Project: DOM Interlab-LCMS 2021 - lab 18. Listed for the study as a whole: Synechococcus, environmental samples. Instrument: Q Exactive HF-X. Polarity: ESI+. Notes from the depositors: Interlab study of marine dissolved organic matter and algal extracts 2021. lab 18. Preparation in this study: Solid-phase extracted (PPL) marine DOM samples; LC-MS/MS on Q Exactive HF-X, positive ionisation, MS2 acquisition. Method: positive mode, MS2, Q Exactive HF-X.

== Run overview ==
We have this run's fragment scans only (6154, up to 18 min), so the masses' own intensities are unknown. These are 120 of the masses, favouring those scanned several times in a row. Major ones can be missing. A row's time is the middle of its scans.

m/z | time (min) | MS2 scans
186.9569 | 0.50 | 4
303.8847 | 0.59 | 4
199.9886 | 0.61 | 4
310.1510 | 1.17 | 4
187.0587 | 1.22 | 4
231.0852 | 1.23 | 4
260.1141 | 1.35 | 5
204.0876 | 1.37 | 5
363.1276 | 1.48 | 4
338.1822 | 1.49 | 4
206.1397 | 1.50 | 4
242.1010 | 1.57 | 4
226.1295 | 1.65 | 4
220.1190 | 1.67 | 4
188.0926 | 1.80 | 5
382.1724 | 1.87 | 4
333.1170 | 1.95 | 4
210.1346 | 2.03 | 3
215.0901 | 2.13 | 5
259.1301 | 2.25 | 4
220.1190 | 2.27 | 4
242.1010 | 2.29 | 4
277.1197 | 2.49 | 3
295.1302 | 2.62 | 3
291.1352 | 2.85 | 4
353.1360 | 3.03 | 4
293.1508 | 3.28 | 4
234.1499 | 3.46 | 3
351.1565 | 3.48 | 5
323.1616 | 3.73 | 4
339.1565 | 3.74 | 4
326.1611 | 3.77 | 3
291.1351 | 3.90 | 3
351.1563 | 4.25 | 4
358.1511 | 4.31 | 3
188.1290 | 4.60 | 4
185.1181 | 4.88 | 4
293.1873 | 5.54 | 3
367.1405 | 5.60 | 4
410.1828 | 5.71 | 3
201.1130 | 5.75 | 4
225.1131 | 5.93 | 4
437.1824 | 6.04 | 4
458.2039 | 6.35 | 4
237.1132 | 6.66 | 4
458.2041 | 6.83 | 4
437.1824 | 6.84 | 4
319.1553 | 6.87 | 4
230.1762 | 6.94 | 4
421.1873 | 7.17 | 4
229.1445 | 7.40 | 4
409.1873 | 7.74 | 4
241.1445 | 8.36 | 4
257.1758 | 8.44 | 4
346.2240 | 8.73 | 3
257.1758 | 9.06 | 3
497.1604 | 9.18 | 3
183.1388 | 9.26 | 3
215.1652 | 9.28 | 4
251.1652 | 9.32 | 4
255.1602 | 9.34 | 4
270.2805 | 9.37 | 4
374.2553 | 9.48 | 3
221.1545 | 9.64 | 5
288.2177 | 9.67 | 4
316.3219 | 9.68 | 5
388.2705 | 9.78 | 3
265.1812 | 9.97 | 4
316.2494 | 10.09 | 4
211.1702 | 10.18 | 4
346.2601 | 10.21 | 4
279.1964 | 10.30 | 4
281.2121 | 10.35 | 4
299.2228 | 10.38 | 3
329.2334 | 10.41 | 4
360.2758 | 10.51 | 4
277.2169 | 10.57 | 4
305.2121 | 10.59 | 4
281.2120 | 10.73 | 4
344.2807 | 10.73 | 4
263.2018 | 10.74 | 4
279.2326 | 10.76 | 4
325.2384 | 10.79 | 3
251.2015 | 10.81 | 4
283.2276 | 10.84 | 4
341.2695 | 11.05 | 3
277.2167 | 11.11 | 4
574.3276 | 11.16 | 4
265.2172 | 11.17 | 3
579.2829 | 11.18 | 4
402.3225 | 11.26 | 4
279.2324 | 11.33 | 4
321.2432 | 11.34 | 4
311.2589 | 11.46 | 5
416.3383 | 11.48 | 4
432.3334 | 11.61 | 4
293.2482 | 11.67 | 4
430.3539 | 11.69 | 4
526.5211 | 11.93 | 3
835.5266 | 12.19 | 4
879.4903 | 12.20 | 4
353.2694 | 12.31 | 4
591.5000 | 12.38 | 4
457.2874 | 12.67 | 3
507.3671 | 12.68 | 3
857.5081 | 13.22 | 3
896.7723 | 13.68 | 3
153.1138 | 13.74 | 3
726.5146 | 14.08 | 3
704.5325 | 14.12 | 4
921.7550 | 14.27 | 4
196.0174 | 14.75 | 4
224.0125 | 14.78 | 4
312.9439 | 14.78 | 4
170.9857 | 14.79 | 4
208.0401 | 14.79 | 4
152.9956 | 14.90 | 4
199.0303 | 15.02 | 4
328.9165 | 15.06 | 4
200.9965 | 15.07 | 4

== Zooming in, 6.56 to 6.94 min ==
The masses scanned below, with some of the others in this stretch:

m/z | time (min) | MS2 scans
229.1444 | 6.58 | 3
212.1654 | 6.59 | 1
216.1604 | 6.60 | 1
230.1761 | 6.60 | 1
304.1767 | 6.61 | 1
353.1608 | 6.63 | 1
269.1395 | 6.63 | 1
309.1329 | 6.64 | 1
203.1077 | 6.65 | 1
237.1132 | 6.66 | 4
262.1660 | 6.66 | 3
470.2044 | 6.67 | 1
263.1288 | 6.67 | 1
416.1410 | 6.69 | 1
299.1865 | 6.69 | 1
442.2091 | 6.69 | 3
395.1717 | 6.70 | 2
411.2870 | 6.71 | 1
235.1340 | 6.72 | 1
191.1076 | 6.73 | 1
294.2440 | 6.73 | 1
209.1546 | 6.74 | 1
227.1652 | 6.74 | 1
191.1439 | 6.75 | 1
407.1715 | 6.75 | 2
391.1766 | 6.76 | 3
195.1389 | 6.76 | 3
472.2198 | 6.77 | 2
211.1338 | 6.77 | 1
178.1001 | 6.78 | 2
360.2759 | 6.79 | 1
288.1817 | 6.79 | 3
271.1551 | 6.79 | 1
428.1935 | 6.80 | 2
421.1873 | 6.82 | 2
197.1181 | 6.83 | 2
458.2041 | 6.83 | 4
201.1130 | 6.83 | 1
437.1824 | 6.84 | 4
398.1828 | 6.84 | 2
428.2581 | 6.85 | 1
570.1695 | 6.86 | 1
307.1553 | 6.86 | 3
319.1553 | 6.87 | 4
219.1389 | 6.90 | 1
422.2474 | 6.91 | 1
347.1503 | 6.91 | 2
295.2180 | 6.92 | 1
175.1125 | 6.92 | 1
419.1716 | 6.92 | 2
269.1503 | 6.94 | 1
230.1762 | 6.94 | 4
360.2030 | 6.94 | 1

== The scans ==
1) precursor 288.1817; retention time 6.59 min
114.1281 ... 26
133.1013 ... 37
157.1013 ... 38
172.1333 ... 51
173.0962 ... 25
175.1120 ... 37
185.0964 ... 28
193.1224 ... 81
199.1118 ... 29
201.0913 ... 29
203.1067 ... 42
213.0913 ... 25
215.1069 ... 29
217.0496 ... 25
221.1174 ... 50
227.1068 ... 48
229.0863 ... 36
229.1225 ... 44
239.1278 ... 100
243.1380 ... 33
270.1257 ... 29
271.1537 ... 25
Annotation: The ion is C14H26NO5+.
Peak formulas, by exact mass: m/z 133.1013 C10H13+; m/z 157.1013 C12H13+; m/z 172.1333 C9H18NO2+; m/z 173.0962 C12H13O+; m/z 175.1120 C12H15O+; m/z 185.0964 C13H13O+; m/z 193.1224 C12H17O2+; m/z 199.1118 C14H15O+; m/z 203.1067 C13H15O2+; m/z 221.1174 C13H17O3+; m/z 239.1278 C13H19O4+; m/z 271.1537 C14H23O5+ (NH3 lost)

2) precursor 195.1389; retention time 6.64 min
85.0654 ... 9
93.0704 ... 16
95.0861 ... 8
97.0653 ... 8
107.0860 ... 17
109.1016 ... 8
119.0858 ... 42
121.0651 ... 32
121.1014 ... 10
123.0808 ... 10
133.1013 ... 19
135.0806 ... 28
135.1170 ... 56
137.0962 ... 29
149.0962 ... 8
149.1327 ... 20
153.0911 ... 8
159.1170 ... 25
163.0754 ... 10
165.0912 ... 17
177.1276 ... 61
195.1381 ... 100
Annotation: C12H19O2+; most likely C12H18O2 as [M+H]+. No structure assigned.
Peak formulas, by exact mass: m/z 85.0654 C5H9O+; m/z 93.0704 C7H9+; m/z 95.0861 C7H11+; m/z 97.0653 C6H9O+ (C6H10O lost); m/z 107.0860 C8H11+ (C4H8O2 lost); m/z 109.1016 C8H13+ (C4H6O2 lost); m/z 119.0858 C9H11+ (C3H8O2 lost); m/z 121.0651 C8H9O+ (C4H10O lost); m/z 123.0808 C8H11O+ (C4H8O lost); m/z 133.1013 C10H13+ (C2H6O2 lost); m/z 135.0806 C9H11O+ (C3H8O lost); m/z 135.1170 C10H15+ (C2H4O2 lost); m/z 137.0962 C9H13O+ (C3H6O lost); m/z 149.0962 C10H13O+ (C2H6O lost); m/z 149.1327 C11H17+ (CH2O2 lost); m/z 153.0911 C9H13O2+ (C3H6 lost); m/z 159.1170 C12H15+ (2 H2O lost); m/z 165.0912 C10H13O2+ (C2H6 lost); m/z 177.1276 C12H17O+ (H2O lost); m/z 195.1381 precursor

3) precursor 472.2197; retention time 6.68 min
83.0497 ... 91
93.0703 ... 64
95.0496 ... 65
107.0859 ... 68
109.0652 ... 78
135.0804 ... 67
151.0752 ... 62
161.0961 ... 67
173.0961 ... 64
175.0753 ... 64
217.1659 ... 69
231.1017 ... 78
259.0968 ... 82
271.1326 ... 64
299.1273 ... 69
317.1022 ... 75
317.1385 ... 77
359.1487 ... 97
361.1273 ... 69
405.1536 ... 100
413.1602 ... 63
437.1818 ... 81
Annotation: Ion formula probably C22H34NO10+.
Peak formulas, by exact mass: m/z 83.0497 C5H7O+; m/z 93.0703 C7H9+; m/z 95.0496 C6H7O+; m/z 107.0859 C8H11+; m/z 109.0652 C7H9O+; m/z 135.0804 C9H11O+; m/z 151.0752 C9H11O2+; m/z 161.0961 C11H13O+; m/z 173.0961 C12H13O+; m/z 175.0753 C11H11O2+; m/z 231.1017 C14H15O3+; m/z 259.0968 C15H15O4+; m/z 359.1487 C20H23O6+; m/z 361.1273 C19H21O7+; m/z 405.1536 C21H25O8+; m/z 437.1818 C22H29O9+ (H2O + NH3 lost)

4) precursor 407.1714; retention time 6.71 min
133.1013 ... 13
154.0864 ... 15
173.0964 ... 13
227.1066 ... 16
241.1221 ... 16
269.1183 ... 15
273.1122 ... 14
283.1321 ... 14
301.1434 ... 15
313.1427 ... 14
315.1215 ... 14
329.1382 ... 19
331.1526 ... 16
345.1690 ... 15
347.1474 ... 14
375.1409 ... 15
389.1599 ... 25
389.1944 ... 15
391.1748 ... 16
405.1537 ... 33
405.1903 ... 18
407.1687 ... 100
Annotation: C21H27O8+; most likely C21H26O8 as [M+H]+. No structure assigned.
Chance of each structure for C21H26O8 [M+H]+: Ailantinol A, COC(=O)C(C)C1CC(=O)OC2CC3C(C)=CC(=O)C(O)C3(C)C3C(=O)OCC213 (21%); COC(=O)CC1C(C)C(=O)OC2CC3C(C)=CC(=O)C(O)C3(C)C3C(=O)OCC213 (3%); other (76%)
Peak formulas, by exact mass: m/z 133.1013 C10H13+; m/z 173.0964 C12H13O+; m/z 227.1066 C15H15O2+; m/z 241.1221 C16H17O2+; m/z 269.1183 C17H17O3+; m/z 273.1122 C16H17O4+; m/z 283.1321 C18H19O3+; m/z 301.1434 C18H21O4+; m/z 313.1427 C19H21O4+ (C2H6O4 lost); m/z 329.1382 C19H21O5+ (C2H6O3 lost); m/z 345.1690 C20H25O5+ (CH2O3 lost); m/z 389.1599 C21H25O7+ (H2O lost); m/z 407.1687 precursor

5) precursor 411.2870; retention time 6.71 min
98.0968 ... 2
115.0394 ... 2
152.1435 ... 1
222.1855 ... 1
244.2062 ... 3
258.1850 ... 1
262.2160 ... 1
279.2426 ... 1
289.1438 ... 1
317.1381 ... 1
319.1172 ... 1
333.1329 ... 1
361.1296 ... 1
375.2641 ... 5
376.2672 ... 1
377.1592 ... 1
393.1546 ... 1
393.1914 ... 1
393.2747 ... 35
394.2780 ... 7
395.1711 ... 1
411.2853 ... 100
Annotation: C22H39N2O5+; most likely C22H38N2O5 as [M+H]+. No structure assigned.
Peak formulas, by exact mass: m/z 98.0968 C6H12N+; m/z 115.0394 C5H7O3+; m/z 244.2062 C17H26N+; m/z 279.2426 C17H31N2O+; m/z 375.2641 C22H35N2O3+ (2 H2O lost); m/z 393.2747 C22H37N2O4+ (H2O lost); m/z 411.2853 precursor

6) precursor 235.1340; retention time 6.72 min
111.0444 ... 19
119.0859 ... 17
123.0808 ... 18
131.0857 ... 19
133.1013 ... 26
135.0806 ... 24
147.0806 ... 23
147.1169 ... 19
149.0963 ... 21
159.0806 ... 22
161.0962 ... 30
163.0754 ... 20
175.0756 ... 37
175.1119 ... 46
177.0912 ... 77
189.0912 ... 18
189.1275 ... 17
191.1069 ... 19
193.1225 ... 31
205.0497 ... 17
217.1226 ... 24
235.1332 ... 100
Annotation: The ion is C14H19O3+.
Peak formulas, by exact mass: m/z 111.0444 C6H7O2+; m/z 119.0859 C9H11+; m/z 123.0808 C8H11O+; m/z 131.0857 C10H11+; m/z 133.1013 C10H13+; m/z 135.0806 C9H11O+; m/z 147.0806 C10H11O+ (C4H8O2 lost); m/z 147.1169 C11H15+ (C3H4O3 lost); m/z 149.0963 C10H13O+ (C4H6O2 lost); m/z 159.0806 C11H11O+ (C3H8O2 lost); m/z 161.0962 C11H13O+ (C3H6O2 lost); m/z 163.0754 C10H11O2+ (C4H8O lost); m/z 175.0756 C11H11O2+ (C3H8O lost); m/z 175.1119 C12H15O+ (C2H4O2 lost); m/z 177.0912 C11H13O2+ (C3H6O lost); m/z 189.0912 C12H13O2+ (C2H6O lost); m/z 189.1275 C13H17O+ (CH2O2 lost); m/z 191.1069 C12H15O2+ (C2H4O lost); m/z 193.1225 C12H17O2+ (C2H2O lost); m/z 217.1226 C14H17O2+ (H2O lost); m/z 235.1332 precursor

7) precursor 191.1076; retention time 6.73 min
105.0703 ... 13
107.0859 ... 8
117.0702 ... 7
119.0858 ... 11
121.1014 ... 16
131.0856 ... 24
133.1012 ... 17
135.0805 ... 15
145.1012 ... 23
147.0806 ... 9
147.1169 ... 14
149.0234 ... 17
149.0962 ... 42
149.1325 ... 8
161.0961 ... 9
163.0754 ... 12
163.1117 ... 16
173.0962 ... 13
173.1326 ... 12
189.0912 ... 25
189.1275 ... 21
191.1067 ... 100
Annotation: The ion is C12H15O2+.
Peak formulas, by exact mass: m/z 105.0703 C8H9+ (C4H6O2 lost); m/z 107.0859 C8H11+ (C4H4O2 lost); m/z 117.0702 C9H9+ (C3H6O2 lost); m/z 119.0858 C9H11+ (C3H4O2 lost); m/z 131.0856 C10H11+ (C2H4O2 lost); m/z 133.1012 C10H13+ (C2H2O2 lost); m/z 135.0805 C9H11O+ (C3H4O lost); m/z 145.1012 C11H13+ (CH2O2 lost); m/z 147.0806 C10H11O+ (C2H4O lost); m/z 147.1169 C11H15+ (CO2 lost); m/z 149.0962 C10H13O+ (C2H2O lost); m/z 161.0961 C11H13O+ (CH2O lost); m/z 163.0754 C10H11O2+ (C2H4 lost); m/z 163.1117 C11H15O+ (CO lost); m/z 173.0962 C12H13O+ (H2O lost); m/z 191.1067 precursor

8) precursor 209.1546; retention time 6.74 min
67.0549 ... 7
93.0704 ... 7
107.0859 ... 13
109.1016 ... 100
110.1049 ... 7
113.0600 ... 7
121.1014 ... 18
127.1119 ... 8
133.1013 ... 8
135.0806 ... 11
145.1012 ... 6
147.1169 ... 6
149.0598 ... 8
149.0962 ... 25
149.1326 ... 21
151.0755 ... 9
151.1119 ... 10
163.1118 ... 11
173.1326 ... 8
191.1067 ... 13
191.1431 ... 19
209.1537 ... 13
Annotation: The ion is C13H21O2+.
Peak formulas, by exact mass: m/z 67.0549 C5H7+; m/z 93.0704 C7H9+; m/z 107.0859 C8H11+; m/z 109.1016 C8H13+; m/z 113.0600 C6H9O2+ (C7H12 lost); m/z 127.1119 C8H15O+ (C5H6O lost); m/z 133.1013 C10H13+ (C3H8O2 lost); m/z 135.0806 C9H11O+ (C4H10O lost); m/z 145.1012 C11H13+; m/z 147.1169 C11H15+ (C2H6O2 lost); m/z 149.0962 C10H13O+ (C3H8O lost); m/z 149.1326 C11H17+ (C2H4O2 lost); m/z 151.0755 C9H11O2+ (C4H10 lost); m/z 151.1119 C10H15O+ (C3H6O lost); m/z 163.1118 C11H15O+ (C2H6O lost); m/z 173.1326 C13H17+ (2 H2O lost); m/z 191.1431 C13H19O+ (H2O lost); m/z 209.1537 precursor

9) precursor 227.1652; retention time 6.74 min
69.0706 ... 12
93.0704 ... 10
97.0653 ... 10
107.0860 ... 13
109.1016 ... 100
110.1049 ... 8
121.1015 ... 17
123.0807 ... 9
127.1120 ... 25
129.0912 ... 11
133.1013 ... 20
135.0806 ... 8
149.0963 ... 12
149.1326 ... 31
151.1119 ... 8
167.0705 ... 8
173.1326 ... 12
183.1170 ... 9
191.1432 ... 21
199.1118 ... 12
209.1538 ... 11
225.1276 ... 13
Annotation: The ion is C13H23O3+.
Peak formulas, by exact mass: m/z 69.0706 C5H9+; m/z 93.0704 C7H9+; m/z 97.0653 C6H9O+; m/z 107.0860 C8H11+; m/z 109.1016 C8H13+; m/z 123.0807 C8H11O+; m/z 127.1120 C8H15O+; m/z 129.0912 C7H13O2+ (C6H10O lost); m/z 133.1013 C10H13+; m/z 149.0963 C10H13O+; m/z 149.1326 C11H17+ (C2H6O3 lost); m/z 151.1119 C10H15O+ (C3H8O2 lost); m/z 173.1326 C13H17+ (3 H2O lost); m/z 191.1432 C13H19O+ (2 H2O lost); m/z 209.1538 C13H21O2+ (H2O lost)

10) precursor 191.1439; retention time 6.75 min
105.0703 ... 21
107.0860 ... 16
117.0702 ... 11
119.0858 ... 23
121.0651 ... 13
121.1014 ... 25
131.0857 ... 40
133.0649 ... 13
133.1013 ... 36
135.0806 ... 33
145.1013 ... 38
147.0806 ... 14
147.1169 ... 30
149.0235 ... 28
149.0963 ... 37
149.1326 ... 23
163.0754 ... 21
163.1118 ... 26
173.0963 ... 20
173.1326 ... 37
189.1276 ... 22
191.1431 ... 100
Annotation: The ion is C13H19O+.
Peak formulas, by exact mass: m/z 105.0703 C8H9+ (C5H10O lost); m/z 107.0860 C8H11+ (C5H8O lost); m/z 117.0702 C9H9+ (C4H10O lost); m/z 119.0858 C9H11+ (C4H8O lost); m/z 121.0651 C8H9O+ (C5H10 lost); m/z 131.0857 C10H11+ (C3H8O lost); m/z 133.0649 C9H9O+ (C4H10 lost); m/z 133.1013 C10H13+ (C3H6O lost); m/z 135.0806 C9H11O+ (C4H8 lost); m/z 145.1013 C11H13+ (C2H6O lost); m/z 147.0806 C10H11O+ (C3H8 lost); m/z 147.1169 C11H15+ (C2H4O lost); m/z 149.0963 C10H13O+ (C3H6 lost); m/z 149.1326 C11H17+ (C2H2O lost); m/z 163.1118 C11H15O+ (C2H4 lost); m/z 173.1326 C13H17+ (H2O lost); m/z 191.1431 precursor

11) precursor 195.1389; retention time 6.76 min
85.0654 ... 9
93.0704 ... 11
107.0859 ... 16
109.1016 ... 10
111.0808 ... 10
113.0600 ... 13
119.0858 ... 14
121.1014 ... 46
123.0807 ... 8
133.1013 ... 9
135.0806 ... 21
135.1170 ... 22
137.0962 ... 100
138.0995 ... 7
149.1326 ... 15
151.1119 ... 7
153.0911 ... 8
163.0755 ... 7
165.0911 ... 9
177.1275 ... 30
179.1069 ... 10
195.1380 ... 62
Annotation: The ion is C12H19O2+.
Peak formulas, by exact mass: m/z 85.0654 C5H9O+; m/z 93.0704 C7H9+; m/z 107.0859 C8H11+ (C4H8O2 lost); m/z 109.1016 C8H13+ (C4H6O2 lost); m/z 111.0808 C7H11O+ (C5H8O lost); m/z 113.0600 C6H9O2+ (C6H10 lost); m/z 119.0858 C9H11+ (C3H8O2 lost); m/z 123.0807 C8H11O+ (C4H8O lost); m/z 133.1013 C10H13+ (C2H6O2 lost); m/z 135.0806 C9H11O+ (C3H8O lost); m/z 135.1170 C10H15+ (C2H4O2 lost); m/z 137.0962 C9H13O+ (C3H6O lost); m/z 149.1326 C11H17+ (CH2O2 lost); m/z 151.1119 C10H15O+ (C2H4O lost); m/z 153.0911 C9H13O2+ (C3H6 lost); m/z 165.0911 C10H13O2+ (C2H6 lost); m/z 177.1275 C12H17O+ (H2O lost); m/z 179.1069 C11H15O2+ (CH4 lost); m/z 195.1380 precursor

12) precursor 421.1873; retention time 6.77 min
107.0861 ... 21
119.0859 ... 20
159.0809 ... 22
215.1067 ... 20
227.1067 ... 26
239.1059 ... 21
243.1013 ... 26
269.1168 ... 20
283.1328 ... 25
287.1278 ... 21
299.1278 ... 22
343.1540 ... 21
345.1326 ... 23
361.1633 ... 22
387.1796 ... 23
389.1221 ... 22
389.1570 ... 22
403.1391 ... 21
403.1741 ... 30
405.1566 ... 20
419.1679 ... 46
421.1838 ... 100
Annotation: Ion formula probably C22H29O8+.
Peak formulas, by exact mass: m/z 107.0861 C8H11+; m/z 119.0859 C9H11+; m/z 159.0809 C11H11O+; m/z 215.1067 C14H15O2+; m/z 227.1067 C15H15O2+; m/z 239.1059 C16H15O2+; m/z 243.1013 C15H15O3+; m/z 269.1168 C17H17O3+; m/z 283.1328 C18H19O3+; m/z 287.1278 C17H19O4+; m/z 299.1278 C18H19O4+; m/z 343.1540 C20H23O5+ (C2H6O3 lost); m/z 345.1326 C19H21O6+ (C3H8O2 lost); m/z 361.1633 C20H25O6+ (C2H4O2 lost); m/z 403.1741 C22H27O7+ (H2O lost); m/z 405.1566 C21H25O8+ (CH4 lost); m/z 421.1838 precursor

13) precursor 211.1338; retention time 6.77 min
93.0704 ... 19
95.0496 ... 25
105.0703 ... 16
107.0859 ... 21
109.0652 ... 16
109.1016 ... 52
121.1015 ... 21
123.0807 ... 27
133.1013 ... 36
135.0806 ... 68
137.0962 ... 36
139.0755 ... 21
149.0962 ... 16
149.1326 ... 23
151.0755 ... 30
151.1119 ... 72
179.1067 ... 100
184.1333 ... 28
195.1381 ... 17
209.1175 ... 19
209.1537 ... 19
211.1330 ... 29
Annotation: The ion is C12H19O3+.
Peak formulas, by exact mass: m/z 93.0704 C7H9+; m/z 95.0496 C6H7O+; m/z 105.0703 C8H9+; m/z 107.0859 C8H11+; m/z 109.0652 C7H9O+; m/z 109.1016 C8H13+; m/z 123.0807 C8H11O+ (C4H8O2 lost); m/z 133.1013 C10H13+ (C2H6O3 lost); m/z 135.0806 C9H11O+ (C3H8O2 lost); m/z 137.0962 C9H13O+ (C3H6O2 lost); m/z 139.0755 C8H11O2+ (C4H8O lost); m/z 149.0962 C10H13O+ (C2H6O2 lost); m/z 149.1326 C11H17+ (CH2O3 lost); m/z 151.0755 C9H11O2+ (C3H8O lost); m/z 151.1119 C10H15O+ (C2H4O2 lost); m/z 179.1067 C11H15O2+ (CH4O lost); m/z 211.1330 precursor

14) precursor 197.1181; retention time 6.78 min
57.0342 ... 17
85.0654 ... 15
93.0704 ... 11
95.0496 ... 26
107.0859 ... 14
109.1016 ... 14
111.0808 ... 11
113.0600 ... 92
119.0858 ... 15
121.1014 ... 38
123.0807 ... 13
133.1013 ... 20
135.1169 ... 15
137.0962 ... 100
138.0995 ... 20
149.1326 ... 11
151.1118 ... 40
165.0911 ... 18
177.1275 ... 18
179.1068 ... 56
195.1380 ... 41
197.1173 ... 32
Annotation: The ion is C11H17O3+.
Peak formulas, by exact mass: m/z 57.0342 C3H5O+; m/z 85.0654 C5H9O+; m/z 93.0704 C7H9+; m/z 95.0496 C6H7O+; m/z 107.0859 C8H11+ (C3H6O3 lost); m/z 109.1016 C8H13+ (C3H4O3 lost); m/z 111.0808 C7H11O+ (C4H6O2 lost); m/z 113.0600 C6H9O2+ (C5H8O lost); m/z 119.0858 C9H11+ (C2H6O3 lost); m/z 123.0807 C8H11O+ (C3H6O2 lost); m/z 133.1013 C10H13+ (CH2O2 + H2O lost); m/z 135.1169 C10H15+ (CH2O3 lost); m/z 137.0962 C9H13O+ (C2H4O2 lost); m/z 151.1118 C10H15O+ (CH2O2 lost); m/z 165.0911 C10H13O2+ (CH4O lost); m/z 179.1068 C11H15O2+ (H2O lost); m/z 197.1173 precursor

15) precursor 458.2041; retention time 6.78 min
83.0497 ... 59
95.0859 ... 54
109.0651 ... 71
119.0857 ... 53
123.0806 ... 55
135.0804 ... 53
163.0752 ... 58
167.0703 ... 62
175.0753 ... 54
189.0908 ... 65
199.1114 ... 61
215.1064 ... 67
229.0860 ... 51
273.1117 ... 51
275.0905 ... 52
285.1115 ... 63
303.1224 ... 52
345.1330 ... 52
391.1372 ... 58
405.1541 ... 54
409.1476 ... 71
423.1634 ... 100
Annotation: Ion formula probably C21H32NO10+. This scan alone may not settle the call.
Peak formulas, by exact mass: m/z 83.0497 C5H7O+; m/z 95.0859 C7H11+; m/z 109.0651 C7H9O+; m/z 119.0857 C9H11+; m/z 123.0806 C8H11O+; m/z 135.0804 C9H11O+; m/z 163.0752 C10H11O2+; m/z 167.0703 C9H11O3+; m/z 175.0753 C11H11O2+; m/z 189.0908 C12H13O2+; m/z 199.1114 C14H15O+; m/z 215.1064 C14H15O2+; m/z 229.0860 C14H13O3+; m/z 345.1330 C19H21O6+; m/z 405.1541 C21H25O8+ (2 H2O + NH3 lost); m/z 423.1634 C21H27O9+ (H2O + NH3 lost)

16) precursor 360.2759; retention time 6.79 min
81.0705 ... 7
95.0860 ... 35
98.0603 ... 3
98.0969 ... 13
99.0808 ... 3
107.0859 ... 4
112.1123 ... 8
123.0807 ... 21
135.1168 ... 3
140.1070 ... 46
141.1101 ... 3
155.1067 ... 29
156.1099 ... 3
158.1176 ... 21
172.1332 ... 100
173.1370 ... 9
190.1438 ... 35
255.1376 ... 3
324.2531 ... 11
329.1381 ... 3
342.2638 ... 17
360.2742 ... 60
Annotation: C19H38NO5+; most likely C19H37NO5 as [M+H]+. No structure assigned.
Peak formulas, by exact mass: m/z 81.0705 C6H9+; m/z 95.0860 C7H11+; m/z 98.0969 C6H12N+; m/z 112.1123 C7H14N+; m/z 123.0807 C8H11O+; m/z 140.1070 C8H14NO+; m/z 155.1067 C9H15O2+; m/z 158.1176 C8H16NO2+; m/z 172.1332 C9H18NO2+; m/z 190.1438 C9H20NO3+; m/z 324.2531 C19H34NO3+ (2 H2O lost); m/z 342.2638 C19H36NO4+ (H2O lost); m/z 360.2742 precursor

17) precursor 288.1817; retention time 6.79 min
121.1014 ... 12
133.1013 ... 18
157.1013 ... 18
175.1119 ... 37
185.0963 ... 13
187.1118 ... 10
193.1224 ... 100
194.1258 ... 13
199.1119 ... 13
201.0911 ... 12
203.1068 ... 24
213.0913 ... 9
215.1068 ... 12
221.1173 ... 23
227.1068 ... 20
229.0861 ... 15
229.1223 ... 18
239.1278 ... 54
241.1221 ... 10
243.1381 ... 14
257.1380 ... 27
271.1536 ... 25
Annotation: C14H26NO5+; most likely C14H22O5 as [M+NH4]+. No structure assigned.
Peak formulas, by exact mass: m/z 133.1013 C10H13+; m/z 157.1013 C12H13+; m/z 175.1119 C12H15O+; m/z 185.0963 C13H13O+; m/z 187.1118 C13H15O+; m/z 193.1224 C12H17O2+; m/z 199.1119 C14H15O+; m/z 203.1068 C13H15O2+; m/z 221.1173 C13H17O3+; m/z 239.1278 C13H19O4+; m/z 257.1380 C13H21O5+ (CH5N lost); m/z 271.1536 C14H23O5+ (NH3 lost)

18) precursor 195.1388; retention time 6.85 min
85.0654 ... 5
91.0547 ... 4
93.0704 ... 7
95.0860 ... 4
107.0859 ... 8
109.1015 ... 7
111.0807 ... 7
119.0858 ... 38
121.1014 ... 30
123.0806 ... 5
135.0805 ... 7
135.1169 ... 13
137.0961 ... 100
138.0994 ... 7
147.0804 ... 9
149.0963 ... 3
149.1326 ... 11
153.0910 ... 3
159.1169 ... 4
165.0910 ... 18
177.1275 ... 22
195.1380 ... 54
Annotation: The ion is C12H19O2+.
Peak formulas, by exact mass: m/z 85.0654 C5H9O+; m/z 91.0547 C7H7+; m/z 93.0704 C7H9+; m/z 107.0859 C8H11+ (C4H8O2 lost); m/z 109.1015 C8H13+ (C4H6O2 lost); m/z 111.0807 C7H11O+ (C5H8O lost); m/z 119.0858 C9H11+ (C3H8O2 lost); m/z 123.0806 C8H11O+ (C4H8O lost); m/z 135.0805 C9H11O+ (C3H8O lost); m/z 135.1169 C10H15+ (C2H4O2 lost); m/z 137.0961 C9H13O+ (C3H6O lost); m/z 147.0804 C10H11O+; m/z 149.1326 C11H17+ (CH2O2 lost); m/z 159.1169 C12H15+ (2 H2O lost); m/z 165.0910 C10H13O2+ (C2H6 lost); m/z 177.1275 C12H17O+ (H2O lost); m/z 195.1380 precursor

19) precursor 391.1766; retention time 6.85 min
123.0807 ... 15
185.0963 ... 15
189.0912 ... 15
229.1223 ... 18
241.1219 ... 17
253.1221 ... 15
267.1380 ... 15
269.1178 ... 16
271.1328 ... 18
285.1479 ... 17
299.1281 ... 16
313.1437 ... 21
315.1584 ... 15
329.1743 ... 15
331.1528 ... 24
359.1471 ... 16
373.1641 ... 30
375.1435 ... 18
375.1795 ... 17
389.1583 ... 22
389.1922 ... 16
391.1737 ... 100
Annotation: The ion is C21H27O7+.
Peak formulas, by exact mass: m/z 123.0807 C8H11O+; m/z 185.0963 C13H13O+; m/z 189.0912 C12H13O2+; m/z 229.1223 C15H17O2+; m/z 241.1219 C16H17O2+; m/z 253.1221 C17H17O2+; m/z 267.1380 C18H19O2+; m/z 269.1178 C17H17O3+; m/z 271.1328 C17H19O3+; m/z 285.1479 C18H21O3+; m/z 299.1281 C18H19O4+ (C3H8O3 lost); m/z 313.1437 C19H21O4+ (C2H6O3 lost); m/z 315.1584 C19H23O4+ (C2H4O3 lost); m/z 329.1743 C20H25O4+ (CH2O3 lost); m/z 331.1528 C19H23O5+ (C2H4O2 lost); m/z 373.1641 C21H25O6+ (H2O lost); m/z 375.1435 C20H23O7+ (CH4 lost); m/z 391.1737 precursor

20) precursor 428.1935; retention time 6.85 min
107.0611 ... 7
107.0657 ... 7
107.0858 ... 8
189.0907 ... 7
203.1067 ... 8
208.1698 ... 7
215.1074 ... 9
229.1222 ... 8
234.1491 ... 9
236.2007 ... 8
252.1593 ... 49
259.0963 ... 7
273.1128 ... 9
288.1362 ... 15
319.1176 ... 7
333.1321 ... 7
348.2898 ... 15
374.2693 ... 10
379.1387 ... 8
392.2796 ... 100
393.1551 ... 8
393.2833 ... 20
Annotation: The ion is C20H30NO9+. This scan alone may not settle the call.

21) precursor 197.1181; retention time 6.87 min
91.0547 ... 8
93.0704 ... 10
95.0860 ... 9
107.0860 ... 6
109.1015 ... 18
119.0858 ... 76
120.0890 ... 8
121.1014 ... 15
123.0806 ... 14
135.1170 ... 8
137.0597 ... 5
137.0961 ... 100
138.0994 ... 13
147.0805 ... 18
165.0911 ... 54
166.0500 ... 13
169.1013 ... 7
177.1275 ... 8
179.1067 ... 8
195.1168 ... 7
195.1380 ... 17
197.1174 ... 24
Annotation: The ion is C11H17O3+.
Peak formulas, by exact mass: m/z 91.0547 C7H7+; m/z 93.0704 C7H9+; m/z 95.0860 C7H11+; m/z 107.0860 C8H11+ (C3H6O3 lost); m/z 109.1015 C8H13+ (C3H4O3 lost); m/z 119.0858 C9H11+ (C2H6O3 lost); m/z 123.0806 C8H11O+ (C3H6O2 lost); m/z 135.1170 C10H15+ (CH2O3 lost); m/z 137.0597 C8H9O2+ (C3H8O lost); m/z 137.0961 C9H13O+ (C2H4O2 lost); m/z 147.0805 C10H11O+; m/z 165.0911 C10H13O2+ (CH4O lost); m/z 179.1067 C11H15O2+ (H2O lost); m/z 197.1174 precursor

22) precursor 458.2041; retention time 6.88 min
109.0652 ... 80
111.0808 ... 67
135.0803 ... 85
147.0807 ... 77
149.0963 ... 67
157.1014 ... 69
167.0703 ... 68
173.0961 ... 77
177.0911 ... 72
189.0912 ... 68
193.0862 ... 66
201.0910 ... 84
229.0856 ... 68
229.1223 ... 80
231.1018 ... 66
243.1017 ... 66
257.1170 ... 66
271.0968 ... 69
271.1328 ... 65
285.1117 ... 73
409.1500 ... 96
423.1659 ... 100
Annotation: Ion formula probably C21H32NO10+. This scan alone may not settle the call.
Peak formulas, by exact mass: m/z 109.0652 C7H9O+; m/z 111.0808 C7H11O+; m/z 135.0803 C9H11O+; m/z 147.0807 C10H11O+; m/z 149.0963 C10H13O+; m/z 157.1014 C12H13+; m/z 167.0703 C9H11O3+; m/z 173.0961 C12H13O+; m/z 177.0911 C11H13O2+; m/z 189.0912 C12H13O2+; m/z 193.0862 C11H13O3+; m/z 201.0910 C13H13O2+; m/z 229.0856 C14H13O3+; m/z 229.1223 C15H17O2+; m/z 231.1018 C14H15O3+; m/z 243.1017 C15H15O3+; m/z 409.1500 C20H25O9+; m/z 423.1659 C21H27O9+ (H2O + NH3 lost)

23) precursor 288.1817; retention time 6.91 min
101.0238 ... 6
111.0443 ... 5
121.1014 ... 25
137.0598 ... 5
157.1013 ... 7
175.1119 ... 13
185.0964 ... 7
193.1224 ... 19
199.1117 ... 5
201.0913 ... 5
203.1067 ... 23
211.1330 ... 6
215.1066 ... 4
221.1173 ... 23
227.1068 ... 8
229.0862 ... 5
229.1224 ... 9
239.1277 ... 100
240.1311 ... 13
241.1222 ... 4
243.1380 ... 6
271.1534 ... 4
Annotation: C14H26NO5+; most likely C14H22O5 as [M+NH4]+. No structure assigned.
Peak formulas, by exact mass: m/z 101.0238 C4H5O3+; m/z 111.0443 C6H7O2+; m/z 137.0598 C8H9O2+; m/z 157.1013 C12H13+; m/z 175.1119 C12H15O+; m/z 185.0964 C13H13O+; m/z 193.1224 C12H17O2+; m/z 199.1117 C14H15O+; m/z 203.1067 C13H15O2+; m/z 211.1330 C12H19O3+ (C2H7NO2 lost); m/z 221.1173 C13H17O3+; m/z 239.1277 C13H19O4+; m/z 271.1534 C14H23O5+ (NH3 lost)

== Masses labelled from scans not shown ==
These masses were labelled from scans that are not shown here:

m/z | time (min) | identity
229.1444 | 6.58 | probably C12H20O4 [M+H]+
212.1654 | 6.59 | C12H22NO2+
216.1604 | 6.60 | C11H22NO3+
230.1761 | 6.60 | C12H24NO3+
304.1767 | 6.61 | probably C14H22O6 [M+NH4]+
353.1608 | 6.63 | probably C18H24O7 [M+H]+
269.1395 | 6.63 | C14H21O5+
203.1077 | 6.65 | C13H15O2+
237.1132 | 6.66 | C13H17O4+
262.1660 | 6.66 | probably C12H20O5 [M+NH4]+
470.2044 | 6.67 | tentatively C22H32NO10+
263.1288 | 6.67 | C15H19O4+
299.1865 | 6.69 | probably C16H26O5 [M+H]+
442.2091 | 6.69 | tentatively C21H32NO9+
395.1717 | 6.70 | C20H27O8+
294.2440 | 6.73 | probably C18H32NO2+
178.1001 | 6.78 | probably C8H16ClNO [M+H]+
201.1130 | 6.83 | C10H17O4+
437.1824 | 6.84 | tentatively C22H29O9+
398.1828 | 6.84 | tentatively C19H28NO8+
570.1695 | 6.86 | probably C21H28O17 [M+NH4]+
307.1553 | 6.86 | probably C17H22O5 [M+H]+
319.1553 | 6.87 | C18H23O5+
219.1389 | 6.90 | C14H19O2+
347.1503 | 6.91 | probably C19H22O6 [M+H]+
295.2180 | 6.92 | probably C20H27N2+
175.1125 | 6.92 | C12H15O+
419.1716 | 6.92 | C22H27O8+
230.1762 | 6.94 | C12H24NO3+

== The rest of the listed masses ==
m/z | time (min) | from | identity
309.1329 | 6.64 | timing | probably [M+Na]+ of the molecule that gives 304.1767 (C14H22O6)
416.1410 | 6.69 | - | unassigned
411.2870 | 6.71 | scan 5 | probably C22H38N2O5 [M+H]+
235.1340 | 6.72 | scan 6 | C14H19O3+
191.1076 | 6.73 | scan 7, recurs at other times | C12H15O2+ (perhaps background, or a peak's tail)
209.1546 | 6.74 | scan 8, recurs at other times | C13H21O2+ (perhaps background, or a peak's tail)
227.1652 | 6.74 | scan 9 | C13H23O3+
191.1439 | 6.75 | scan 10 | C13H19O+
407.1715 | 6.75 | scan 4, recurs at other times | probably C21H26O8 [M+H]+ (perhaps background, or a peak's tail)
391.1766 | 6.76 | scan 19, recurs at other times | C21H27O7+ (perhaps background, or a peak's tail)
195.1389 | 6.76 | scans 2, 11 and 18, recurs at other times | probably C12H18O2 [M+H]+ (perhaps background, or a peak's tail)
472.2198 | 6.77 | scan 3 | tentatively C22H34NO10+
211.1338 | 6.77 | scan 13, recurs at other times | C12H19O3+ (perhaps background, or a peak's tail)
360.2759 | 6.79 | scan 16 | probably C19H37NO5 [M+H]+
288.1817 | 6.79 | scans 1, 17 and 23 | probably C14H22O5 [M+NH4]+
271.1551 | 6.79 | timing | probably [M+H]+ of the molecule that gives 288.1817 (C14H22O5)
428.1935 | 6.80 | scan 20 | probably C20H30NO9+
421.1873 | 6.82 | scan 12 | tentatively C22H29O8+
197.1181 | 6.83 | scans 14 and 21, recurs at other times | C11H17O3+ (perhaps background, or a peak's tail)
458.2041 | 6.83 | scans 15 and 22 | tentatively C21H32NO10+
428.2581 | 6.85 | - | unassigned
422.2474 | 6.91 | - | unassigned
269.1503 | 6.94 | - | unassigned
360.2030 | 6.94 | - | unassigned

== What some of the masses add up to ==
- At 6.61 min, 2 masses probably come from one molecule, C14H22O6: 304.1767 [M+NH4]+ and 309.1329 [M+Na]+.
- At 6.79 min, 2 masses probably come from one molecule, C14H22O5: 288.1817 [M+NH4]+ and 271.1551 [M+H]+.